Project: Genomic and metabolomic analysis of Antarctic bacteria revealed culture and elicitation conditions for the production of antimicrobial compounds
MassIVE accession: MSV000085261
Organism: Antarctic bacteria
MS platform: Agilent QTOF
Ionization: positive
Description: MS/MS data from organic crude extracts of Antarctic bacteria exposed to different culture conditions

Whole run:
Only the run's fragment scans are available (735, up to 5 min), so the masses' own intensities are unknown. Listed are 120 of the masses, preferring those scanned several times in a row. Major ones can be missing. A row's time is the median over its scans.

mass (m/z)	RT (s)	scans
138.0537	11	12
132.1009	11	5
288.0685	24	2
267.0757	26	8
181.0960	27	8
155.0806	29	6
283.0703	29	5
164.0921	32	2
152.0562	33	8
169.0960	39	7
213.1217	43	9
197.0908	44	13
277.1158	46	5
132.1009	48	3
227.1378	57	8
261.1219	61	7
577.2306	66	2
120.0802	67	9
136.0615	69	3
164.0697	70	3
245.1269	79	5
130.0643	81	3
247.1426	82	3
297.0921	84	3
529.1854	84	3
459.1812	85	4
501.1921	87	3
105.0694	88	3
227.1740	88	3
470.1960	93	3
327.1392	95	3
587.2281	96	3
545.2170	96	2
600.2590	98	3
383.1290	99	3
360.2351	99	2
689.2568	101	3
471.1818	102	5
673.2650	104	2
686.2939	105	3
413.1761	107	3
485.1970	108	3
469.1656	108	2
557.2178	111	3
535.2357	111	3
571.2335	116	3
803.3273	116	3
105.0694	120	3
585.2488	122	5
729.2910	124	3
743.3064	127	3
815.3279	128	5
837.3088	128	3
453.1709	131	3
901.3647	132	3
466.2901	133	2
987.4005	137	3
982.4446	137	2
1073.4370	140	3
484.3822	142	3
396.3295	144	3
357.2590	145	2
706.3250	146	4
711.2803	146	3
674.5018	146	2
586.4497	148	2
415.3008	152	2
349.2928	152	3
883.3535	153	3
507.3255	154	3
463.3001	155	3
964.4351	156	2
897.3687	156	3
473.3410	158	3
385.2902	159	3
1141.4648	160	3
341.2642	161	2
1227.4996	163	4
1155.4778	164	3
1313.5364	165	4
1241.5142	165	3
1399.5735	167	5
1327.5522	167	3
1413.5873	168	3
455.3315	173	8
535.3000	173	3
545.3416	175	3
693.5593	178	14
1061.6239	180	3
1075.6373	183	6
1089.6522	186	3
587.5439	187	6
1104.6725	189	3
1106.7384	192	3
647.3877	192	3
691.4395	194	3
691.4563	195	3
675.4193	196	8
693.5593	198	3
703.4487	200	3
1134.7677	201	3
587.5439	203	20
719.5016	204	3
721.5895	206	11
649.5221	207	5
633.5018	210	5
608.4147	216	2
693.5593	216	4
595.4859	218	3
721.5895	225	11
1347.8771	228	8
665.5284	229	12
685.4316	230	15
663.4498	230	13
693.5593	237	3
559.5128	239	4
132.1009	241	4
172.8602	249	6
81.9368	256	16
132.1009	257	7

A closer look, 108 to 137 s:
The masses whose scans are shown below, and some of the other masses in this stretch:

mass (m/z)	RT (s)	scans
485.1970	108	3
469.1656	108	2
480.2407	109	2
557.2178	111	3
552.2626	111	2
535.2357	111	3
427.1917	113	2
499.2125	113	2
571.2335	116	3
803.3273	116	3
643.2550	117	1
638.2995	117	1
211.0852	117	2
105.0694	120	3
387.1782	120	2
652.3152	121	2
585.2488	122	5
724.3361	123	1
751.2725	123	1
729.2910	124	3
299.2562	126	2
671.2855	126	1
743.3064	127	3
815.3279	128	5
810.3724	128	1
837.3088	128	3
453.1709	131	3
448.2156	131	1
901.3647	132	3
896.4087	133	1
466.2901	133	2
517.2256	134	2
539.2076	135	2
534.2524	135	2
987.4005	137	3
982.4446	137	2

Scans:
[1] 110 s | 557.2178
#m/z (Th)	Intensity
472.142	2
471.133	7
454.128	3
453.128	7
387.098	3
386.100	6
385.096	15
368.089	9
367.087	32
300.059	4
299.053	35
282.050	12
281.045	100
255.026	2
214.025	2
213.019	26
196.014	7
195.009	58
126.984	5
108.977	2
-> [M+Na]+ of C24H38O13, probably CC(O)CC(=O)OC(C)CC(=O)OC(C)CC(=O)OC(C)CC(=O)OC(C)CC(=O)OC(C)CC(=O)O. Likely class: Carboxylic acids and derivatives. This scan alone may not settle the call.
Chance of each structure for C24H38O13 [M+Na]+: CC(O)CC(=O)OC(C)CC(=O)OC(C)CC(=O)OC(C)CC(=O)OC(C)CC(=O)OC(C)CC(=O)O: 75% | other: 25%

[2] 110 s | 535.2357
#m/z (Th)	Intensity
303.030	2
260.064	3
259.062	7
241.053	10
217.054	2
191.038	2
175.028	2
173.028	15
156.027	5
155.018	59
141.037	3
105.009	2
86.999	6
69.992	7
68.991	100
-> Appears at about the same time as scan 1, and together they fit one molecule, C24H38O13, as [M+Na]+ there and [M+H]+ here. That would make the ion C24H39O13+.

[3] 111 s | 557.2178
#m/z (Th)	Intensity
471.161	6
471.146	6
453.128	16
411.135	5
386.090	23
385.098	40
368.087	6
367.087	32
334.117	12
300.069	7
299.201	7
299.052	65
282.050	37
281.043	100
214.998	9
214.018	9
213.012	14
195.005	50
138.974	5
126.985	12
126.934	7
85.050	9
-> [M+Na]+ of C24H38O13, probably CC(O)CC(=O)OC(C)CC(=O)OC(C)CC(=O)OC(C)CC(=O)OC(C)CC(=O)OC(C)CC(=O)O. This scan alone may not settle the call.
Peaks: m/z 299.201 C20H27O2+ | m/z 367.087 C13H19O12+ | m/z 385.098 C13H21O13+
Chance of each structure for C24H38O13 [M+Na]+: CC(O)CC(=O)OC(C)CC(=O)OC(C)CC(=O)OC(C)CC(=O)OC(C)CC(=O)OC(C)CC(=O)O: 75% | other: 25%

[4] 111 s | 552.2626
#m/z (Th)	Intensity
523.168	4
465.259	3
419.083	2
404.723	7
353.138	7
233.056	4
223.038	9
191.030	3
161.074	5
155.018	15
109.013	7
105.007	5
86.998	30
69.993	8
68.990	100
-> Appears at about the same time as scan 1, and the two masses fit one molecule, C24H38O13, as [M+Na]+ there and [M+NH4]+ here. The ion is then C24H42NO13+.

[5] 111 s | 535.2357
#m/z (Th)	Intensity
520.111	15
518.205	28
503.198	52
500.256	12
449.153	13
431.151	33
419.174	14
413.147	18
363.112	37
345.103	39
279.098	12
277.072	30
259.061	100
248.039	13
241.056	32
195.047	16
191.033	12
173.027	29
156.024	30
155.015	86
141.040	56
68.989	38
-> Appears at about the same time as scan 1, and the two masses fit one molecule, C24H38O13, as [M+Na]+ there and [M+H]+ here. [M+H]+ of C24H38O13; best candidate, uncertain: CC(O)CC(=O)OC(C)CC(=O)OC(C)CC(=O)OC(C)CC(=O)OC(C)CC(=O)OC(C)CC(=O)O. This scan alone may not settle the call.
Peaks: m/z 141.040 C3H9O6+ | m/z 191.033 C10H7O4+ | m/z 241.056 C7H13O9+ | m/z 259.061 C14H11O5+ | m/z 277.072 C14H13O6+ | m/z 279.098 C18H15O3+ | m/z 345.103 C11H21O12+ | m/z 363.112 C11H23O13+ | m/z 419.174 C15H31O13+ | m/z 431.151 C19H27O11+
Chance of each structure for C24H38O13 [M+H]+: CC(O)CC(=O)OC(C)CC(=O)OC(C)CC(=O)OC(C)CC(=O)OC(C)CC(=O)OC(C)CC(=O)O: 69% | other: 31%

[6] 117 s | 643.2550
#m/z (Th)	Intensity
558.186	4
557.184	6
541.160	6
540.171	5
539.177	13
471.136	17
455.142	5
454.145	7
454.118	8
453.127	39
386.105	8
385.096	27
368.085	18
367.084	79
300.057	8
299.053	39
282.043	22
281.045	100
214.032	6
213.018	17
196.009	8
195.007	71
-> [M+Na]+ of C28H44O15, probably CC(O)CC(=O)OC(C)CC(=O)OC(C)CC(=O)OC(C)CC(=O)OC(C)CC(=O)OC(C)CC(=O)OC(C)CC(=O)O. This scan alone may not settle the call.
Peaks: m/z 455.142 C17H27O14+ | m/z 471.136 C17H27O15+
Chance of each structure for C28H44O15 [M+Na]+: CC(O)CC(=O)OC(C)CC(=O)OC(C)CC(=O)OC(C)CC(=O)OC(C)CC(=O)OC(C)CC(=O)OC(C)CC(=O)O: 75% | other: 25%

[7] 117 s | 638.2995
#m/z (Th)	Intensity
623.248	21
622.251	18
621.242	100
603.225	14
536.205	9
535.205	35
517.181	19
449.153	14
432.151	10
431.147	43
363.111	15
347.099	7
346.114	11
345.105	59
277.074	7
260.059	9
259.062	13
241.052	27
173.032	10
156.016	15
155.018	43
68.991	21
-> Appears at about the same time as scan 6, and the two masses fit one molecule, C28H44O15, as [M+Na]+ there and [M+NH4]+ here. The ion is then C28H48NO15+.

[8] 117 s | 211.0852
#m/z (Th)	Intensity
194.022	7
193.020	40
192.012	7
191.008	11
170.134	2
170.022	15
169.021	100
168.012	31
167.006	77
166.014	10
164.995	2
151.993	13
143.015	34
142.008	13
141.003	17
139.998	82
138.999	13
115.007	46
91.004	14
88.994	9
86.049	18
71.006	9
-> Composition C13H11N2O+; not identified further. This scan alone may not settle the call. Some main peaks are unassigned, so the spectrum may be mixed.

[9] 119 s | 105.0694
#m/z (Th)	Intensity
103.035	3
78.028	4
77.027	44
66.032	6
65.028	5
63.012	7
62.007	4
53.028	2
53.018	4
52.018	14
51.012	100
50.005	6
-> Ion formula probably C8H9+. This scan alone may not settle the call. Some main peaks are unassigned, so the spectrum may be mixed.

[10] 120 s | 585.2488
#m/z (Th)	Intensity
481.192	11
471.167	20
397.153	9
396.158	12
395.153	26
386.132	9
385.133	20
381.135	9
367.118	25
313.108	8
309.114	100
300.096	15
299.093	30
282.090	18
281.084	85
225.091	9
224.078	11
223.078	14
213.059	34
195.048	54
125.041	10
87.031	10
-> Ion C26H42NaO13+, likely [M+Na]+ of C26H42O13; structure open. This scan alone may not settle the call.
Peaks: m/z 195.048 C6H11O7+ | m/z 213.059 C6H13O8+ | m/z 225.091 C15H13O2+ | m/z 299.093 C17H15O5+ | m/z 313.108 C18H17O5+ | m/z 367.118 C12H24NaO11+
Chance of each structure for C26H42O13 [M+Na]+: CCOC(=O)CC(C)OC(=O)CC(C)OC(=O)CC(C)OC(=O)CC(C)OC(=O)CC(C)OC(=O)CC(C)O (in silico): 14% | other: 86%

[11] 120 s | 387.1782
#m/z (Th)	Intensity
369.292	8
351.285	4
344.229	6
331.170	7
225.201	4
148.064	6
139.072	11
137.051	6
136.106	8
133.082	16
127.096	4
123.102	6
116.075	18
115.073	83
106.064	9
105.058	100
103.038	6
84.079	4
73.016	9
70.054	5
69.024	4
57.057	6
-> Ion formula probably C22H27O6+. This scan alone may not settle the call. Some main peaks are unassigned, so the spectrum may be mixed.

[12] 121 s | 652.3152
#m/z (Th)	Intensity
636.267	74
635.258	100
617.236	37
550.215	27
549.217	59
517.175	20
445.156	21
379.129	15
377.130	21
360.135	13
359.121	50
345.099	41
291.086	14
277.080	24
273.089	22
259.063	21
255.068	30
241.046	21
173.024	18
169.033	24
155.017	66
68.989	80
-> Ion formula probably C29H50NO15+. Likely class: Carboxylic acids and derivatives. This scan alone may not settle the call.
Peaks: m/z 169.033 C4H9O7+ | m/z 255.068 C8H15O9+ | m/z 259.063 C7H15O10+ | m/z 273.089 C19H13O2+ | m/z 291.086 C15H15O6+ | m/z 377.130 C12H25O13+ | m/z 445.156 C16H29O14+ | m/z 549.217 C24H37O14+ | m/z 550.215 C23H36NO14+

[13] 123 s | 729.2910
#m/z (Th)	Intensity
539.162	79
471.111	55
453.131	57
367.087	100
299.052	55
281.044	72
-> Ion C32H50NaO17+, likely [M+Na]+ of C32H50O17; structure open. This scan alone may not settle the call.
Peaks: m/z 453.131 C19H26NaO11+
Chance of each structure for C32H50O17 [M+Na]+: CC(O)CC(=O)OC(C)CC(=O)OC(C)CC(=O)OC(C)CC(=O)OC(C)CC(=O)OC(C)CC(=O)OC(C)CC(=O)OC(C)CC(=O)O (in silico): 21% | other: 79%

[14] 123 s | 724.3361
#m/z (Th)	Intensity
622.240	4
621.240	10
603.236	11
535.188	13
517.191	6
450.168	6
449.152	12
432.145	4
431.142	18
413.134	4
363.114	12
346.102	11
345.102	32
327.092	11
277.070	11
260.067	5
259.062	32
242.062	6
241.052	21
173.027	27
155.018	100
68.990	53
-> Elutes with scan 13, and together they fit one molecule, C32H50O17, as [M+Na]+ there and [M+NH4]+ here. The ion is then C32H54NO17+.
Peaks: m/z 277.070 C14H13O6+ | m/z 327.092 C11H19O11+ | m/z 345.102 C11H21O12+ | m/z 517.191 C23H33O13+ | m/z 535.188 C19H35O17+ | m/z 621.240 C27H41O16+

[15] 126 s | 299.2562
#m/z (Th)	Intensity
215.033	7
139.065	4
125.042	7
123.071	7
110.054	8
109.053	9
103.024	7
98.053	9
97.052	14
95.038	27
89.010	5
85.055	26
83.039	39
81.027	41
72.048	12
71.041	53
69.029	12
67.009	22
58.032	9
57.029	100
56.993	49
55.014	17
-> Ion formula probably C18H35O3+. Some main peaks are unassigned, so the spectrum may be mixed.

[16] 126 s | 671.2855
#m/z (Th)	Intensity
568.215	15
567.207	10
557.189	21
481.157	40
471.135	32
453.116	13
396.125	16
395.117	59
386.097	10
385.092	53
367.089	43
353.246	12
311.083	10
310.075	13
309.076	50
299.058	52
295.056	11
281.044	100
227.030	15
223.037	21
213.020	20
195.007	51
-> Ion C30H48NaO15+, likely [M+Na]+ of C30H48O15; structure open. This scan alone may not settle the call.
Peaks: m/z 227.030 C11H8NaO4+ | m/z 367.089 C13H19O12+ | m/z 385.092 C11H22NaO13+ | m/z 453.116 C15H26NaO14+ | m/z 471.135 C17H27O15+ | m/z 481.157 C19H29O14+

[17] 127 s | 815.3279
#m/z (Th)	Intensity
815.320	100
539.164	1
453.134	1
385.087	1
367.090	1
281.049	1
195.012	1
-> [M+Na]+ of C36H56O19, probably CC(O)CC(=O)OC(C)CC(=O)OC(C)CC(=O)OC(C)CC(=O)OC(C)CC(=O)OC(C)CC(=O)OC(C)CC(=O)OC(C)CC(=O)OC(C)CC(=O)O. Likely class: Carboxylic acids and derivatives. This scan alone may not settle the call.
Peaks: m/z 539.164 C21H31O16+ | m/z 815.320 precursor
Chance of each structure for C36H56O19 [M+Na]+: CC(O)CC(=O)OC(C)CC(=O)OC(C)CC(=O)OC(C)CC(=O)OC(C)CC(=O)OC(C)CC(=O)OC(C)CC(=O)OC(C)CC(=O)OC(C)CC(=O)O: 74% | other: 26%

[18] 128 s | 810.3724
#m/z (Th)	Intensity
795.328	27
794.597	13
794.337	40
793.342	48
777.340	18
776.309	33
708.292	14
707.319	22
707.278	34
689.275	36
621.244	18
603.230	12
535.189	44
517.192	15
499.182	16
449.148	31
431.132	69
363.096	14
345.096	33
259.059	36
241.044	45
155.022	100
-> Appears at about the same time as scan 17, and the two masses fit one molecule, C36H56O19, as [M+Na]+ there and [M+NH4]+ here. So this ion is probably C36H60NO19+.
Peaks: m/z 259.059 C14H11O5+ | m/z 345.096 C18H17O7+ | m/z 431.132 C22H23O9+ | m/z 449.148 C15H29O15+ | m/z 517.192 C23H33O13+ | m/z 535.189 C19H35O17+ | m/z 603.230 C27H39O15+ | m/z 707.278 C31H47O18+ | m/z 793.342 C36H57O19+ | m/z 794.337 C35H56NO19+

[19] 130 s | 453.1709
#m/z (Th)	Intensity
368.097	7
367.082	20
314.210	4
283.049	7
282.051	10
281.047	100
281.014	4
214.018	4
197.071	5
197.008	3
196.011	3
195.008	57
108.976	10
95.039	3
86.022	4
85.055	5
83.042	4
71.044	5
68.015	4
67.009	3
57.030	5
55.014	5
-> Ion C20H30NaO10+, likely [M+Na]+ of C20H30O10; structure open. This scan alone may not settle the call.
Peaks: m/z 55.014 CH4NaO+
Chance of each structure for C20H30O10 [M+Na]+: CC1CC(=O)OC(C)CC(=O)OC(C)CC(=O)OC(C)CC(=O)OC(C)CC(=O)O1: 46% | CCC1OC(=O)C(CC)OC(=O)C(CC)OC(=O)C(CC)OC(=O)C(CC)OC1=O: 3% | other: 51%

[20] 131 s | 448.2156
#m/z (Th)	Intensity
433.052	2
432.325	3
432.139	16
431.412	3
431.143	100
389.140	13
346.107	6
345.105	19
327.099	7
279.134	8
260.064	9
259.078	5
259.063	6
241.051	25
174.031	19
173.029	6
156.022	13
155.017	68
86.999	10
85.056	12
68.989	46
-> Elutes with scan 19, and the two masses fit one molecule, C20H30O10, as [M+Na]+ there and [M+NH4]+ here. The ion is then C20H34NO10+.

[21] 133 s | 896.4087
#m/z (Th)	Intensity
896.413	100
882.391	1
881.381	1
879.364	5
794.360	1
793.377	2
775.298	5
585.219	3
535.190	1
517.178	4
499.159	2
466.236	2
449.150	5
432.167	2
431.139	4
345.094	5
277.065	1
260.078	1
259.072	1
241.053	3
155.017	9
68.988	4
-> Composition C40H66NO21+; not identified further. This scan alone may not settle the call.
Peaks: m/z 241.053 C7H13O9+ | m/z 259.072 C18H11O2+ | m/z 260.078 C10H14NO7+ | m/z 345.094 C18H17O7+ | m/z 466.236 C31H32NO3+ | m/z 535.190 C19H35O17+ | m/z 793.377 C37H61O18+ | m/z 882.391 C39H64NO21+ | m/z 896.413 precursor

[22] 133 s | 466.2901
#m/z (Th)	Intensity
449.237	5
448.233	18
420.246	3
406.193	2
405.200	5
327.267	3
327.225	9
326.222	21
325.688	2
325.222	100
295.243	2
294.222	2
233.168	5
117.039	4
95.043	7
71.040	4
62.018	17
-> Ion formula probably C22H45NO7P+. This scan alone may not settle the call.

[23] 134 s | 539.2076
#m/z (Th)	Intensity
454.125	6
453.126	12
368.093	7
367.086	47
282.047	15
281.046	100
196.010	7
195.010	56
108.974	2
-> [M+Na]+ of C24H36O12, probably CC1CC(=O)OC(C)CC(=O)OC(C)CC(=O)OC(C)CC(=O)OC(C)CC(=O)OC(C)CC(=O)O1. This scan alone may not settle the call.
Chance of each structure for C24H36O12 [M+Na]+: CC1CC(=O)OC(C)CC(=O)OC(C)CC(=O)OC(C)CC(=O)OC(C)CC(=O)OC(C)CC(=O)O1: 71% | CCC1OC(=O)C(CC)OC(=O)C(CC)OC(=O)C(CC)OC(=O)C(CC)OC(=O)C(CC)OC1=O: 3% | other: 26%

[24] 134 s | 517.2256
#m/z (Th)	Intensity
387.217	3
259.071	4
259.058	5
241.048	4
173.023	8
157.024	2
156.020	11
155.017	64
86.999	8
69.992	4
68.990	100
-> Comes out with scan 23, and the two masses fit one molecule, C24H36O12, as [M+Na]+ there and [M+H]+ here. So this ion is probably C24H37O12+.

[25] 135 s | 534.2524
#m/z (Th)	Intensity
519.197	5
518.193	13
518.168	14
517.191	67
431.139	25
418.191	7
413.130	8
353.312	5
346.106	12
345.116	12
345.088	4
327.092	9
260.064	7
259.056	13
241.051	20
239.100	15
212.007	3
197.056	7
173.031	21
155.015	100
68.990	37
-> Appears at about the same time as scan 23, and the two masses fit one molecule, C24H36O12, as [M+Na]+ there and [M+NH4]+ here. That would make the ion C24H40NO12+.

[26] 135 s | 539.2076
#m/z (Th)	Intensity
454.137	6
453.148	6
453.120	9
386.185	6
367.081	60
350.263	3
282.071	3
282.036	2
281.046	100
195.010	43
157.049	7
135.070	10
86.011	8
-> Ion C24H36NaO12+, likely [M+Na]+ of C24H36O12; structure open. This scan alone may not settle the call.
Peaks: m/z 157.049 C7H9O4+ | m/z 367.081 C11H20NaO12+
Chance of each structure for C24H36O12 [M+Na]+: CC1CC(=O)OC(C)CC(=O)OC(C)CC(=O)OC(C)CC(=O)OC(C)CC(=O)OC(C)CC(=O)O1: 41% | CCC1OC(=O)C(CC)OC(=O)C(CC)OC(=O)C(CC)OC(=O)C(CC)OC(=O)C(CC)OC1=O: 17% | CC1COC(=O)C(C)COC(=O)C(C)COC(=O)C(C)COC(=O)C(C)COC(=O)C(C)COC1=O (in silico): 3% | other: 39%

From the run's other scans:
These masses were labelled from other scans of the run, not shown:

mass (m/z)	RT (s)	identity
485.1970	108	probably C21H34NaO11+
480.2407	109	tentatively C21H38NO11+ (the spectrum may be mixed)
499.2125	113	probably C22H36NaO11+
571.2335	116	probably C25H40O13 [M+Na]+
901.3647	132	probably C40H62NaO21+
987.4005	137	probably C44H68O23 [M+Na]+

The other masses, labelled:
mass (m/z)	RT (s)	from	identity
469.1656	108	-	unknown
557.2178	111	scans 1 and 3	likely CC(O)CC(=O)OC(C)CC(=O)OC(C)CC(=O)OC(C)CC(=O)OC(C)CC(=O)OC(C)CC(=O)O, C24H38O13 [M+Na]+, usually a lab contaminant
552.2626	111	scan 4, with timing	probably [M+NH4]+ of the molecule that gives 557.2178 (C24H38O13), usually a lab contaminant
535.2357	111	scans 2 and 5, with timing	probably [M+H]+ of the molecule that gives 557.2178 (C24H38O13), usually a lab contaminant
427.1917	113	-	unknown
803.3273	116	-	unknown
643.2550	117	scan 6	likely CC(O)CC(=O)OC(C)CC(=O)OC(C)CC(=O)OC(C)CC(=O)OC(C)CC(=O)OC(C)CC(=O)OC(C)CC(=O)O, C28H44O15 [M+Na]+, usually a lab contaminant
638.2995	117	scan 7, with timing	probably [M+NH4]+ of the molecule that gives 643.2550 (C28H44O15), usually a lab contaminant
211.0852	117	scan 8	probably C13H11N2O+ (the spectrum may be mixed)
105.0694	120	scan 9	tentatively C8H9+ (the spectrum may be mixed)
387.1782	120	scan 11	tentatively C22H27O6+ (the spectrum may be mixed)
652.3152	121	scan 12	tentatively C29H50NO15+
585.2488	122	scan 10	probably C26H42O13 [M+Na]+
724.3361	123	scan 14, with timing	probably [M+NH4]+ of the molecule that gives 729.2910 (C32H50O17)
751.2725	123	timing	probably [M+2Na-H]+ of the molecule that gives 729.2910 (C32H50O17)
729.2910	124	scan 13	probably C32H50O17 [M+Na]+
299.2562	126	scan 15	tentatively C18H35O3+ (the spectrum may be mixed)
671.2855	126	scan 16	probably C30H48O15 [M+Na]+
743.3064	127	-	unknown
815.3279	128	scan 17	likely CC(O)CC(=O)OC(C)CC(=O)OC(C)CC(=O)OC(C)CC(=O)OC(C)CC(=O)OC(C)CC(=O)OC(C)CC(=O)OC(C)CC(=O)OC(C)CC(=O)O, C36H56O19 [M+Na]+, usually a lab contaminant
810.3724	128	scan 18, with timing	probably [M+NH4]+ of the molecule that gives 815.3279 (C36H56O19), usually a lab contaminant
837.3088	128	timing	probably [M+2Na-H]+ of the molecule that gives 815.3279 (C36H56O19), usually a lab contaminant
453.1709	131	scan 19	probably C20H30O10 [M+Na]+
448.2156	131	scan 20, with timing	probably [M+NH4]+ of the molecule that gives 453.1709 (C20H30O10)
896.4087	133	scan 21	probably C40H66NO21+
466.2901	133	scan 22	tentatively C22H45NO7P+
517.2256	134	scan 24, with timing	probably [M+H]+ of the molecule that gives 539.2076 (C24H36O12), usually a lab contaminant
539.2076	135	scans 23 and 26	likely CC1CC(=O)OC(C)CC(=O)OC(C)CC(=O)OC(C)CC(=O)OC(C)CC(=O)OC(C)CC(=O)O1, C24H36O12 [M+Na]+, usually a lab contaminant
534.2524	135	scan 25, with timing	probably [M+NH4]+ of the molecule that gives 539.2076 (C24H36O12), usually a lab contaminant
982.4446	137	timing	probably [M+NH4]+ of the molecule that gives 987.4005 (C44H68O23)

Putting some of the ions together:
- At 111 s, 3 masses probably come from one molecule, likely CC(O)CC(=O)OC(C)CC(=O)OC(C)CC(=O)OC(C)CC(=O)OC(C)CC(=O)OC(C)CC(=O)O (C24H38O13), usually a lab contaminant: 557.2178 [M+Na]+, 535.2357 [M+H]+ and 552.2626 [M+NH4]+.
- At 117 s, 2 masses probably come from one molecule, likely CC(O)CC(=O)OC(C)CC(=O)OC(C)CC(=O)OC(C)CC(=O)OC(C)CC(=O)OC(C)CC(=O)OC(C)CC(=O)O (C28H44O15), usually a lab contaminant: 643.2550 [M+Na]+ and 638.2995 [M+NH4]+.
- At 124 s, 3 masses probably come from one molecule, C32H50O17: 729.2910 [M+Na]+, 724.3361 [M+NH4]+ and 751.2725 [M+2Na-H]+.
- At 128 s, 3 masses probably come from one molecule, likely CC(O)CC(=O)OC(C)CC(=O)OC(C)CC(=O)OC(C)CC(=O)OC(C)CC(=O)OC(C)CC(=O)OC(C)CC(=O)OC(C)CC(=O)OC(C)CC(=O)O (C36H56O19), usually a lab contaminant: 815.3279 [M+Na]+, 810.3724 [M+NH4]+ and 837.3088 [M+2Na-H]+.
- At 131 s, 2 masses probably come from one molecule, C20H30O10: 453.1709 [M+Na]+ and 448.2156 [M+NH4]+.
- At 135 s, 3 masses probably come from one molecule, likely CC1CC(=O)OC(C)CC(=O)OC(C)CC(=O)OC(C)CC(=O)OC(C)CC(=O)OC(C)CC(=O)O1 (C24H36O12), usually a lab contaminant: 539.2076 [M+Na]+, 517.2256 [M+H]+ and 534.2524 [M+NH4]+.
- At 137 s, 2 masses probably come from one molecule, C44H68O23: 987.4005 [M+Na]+ and 982.4446 [M+NH4]+.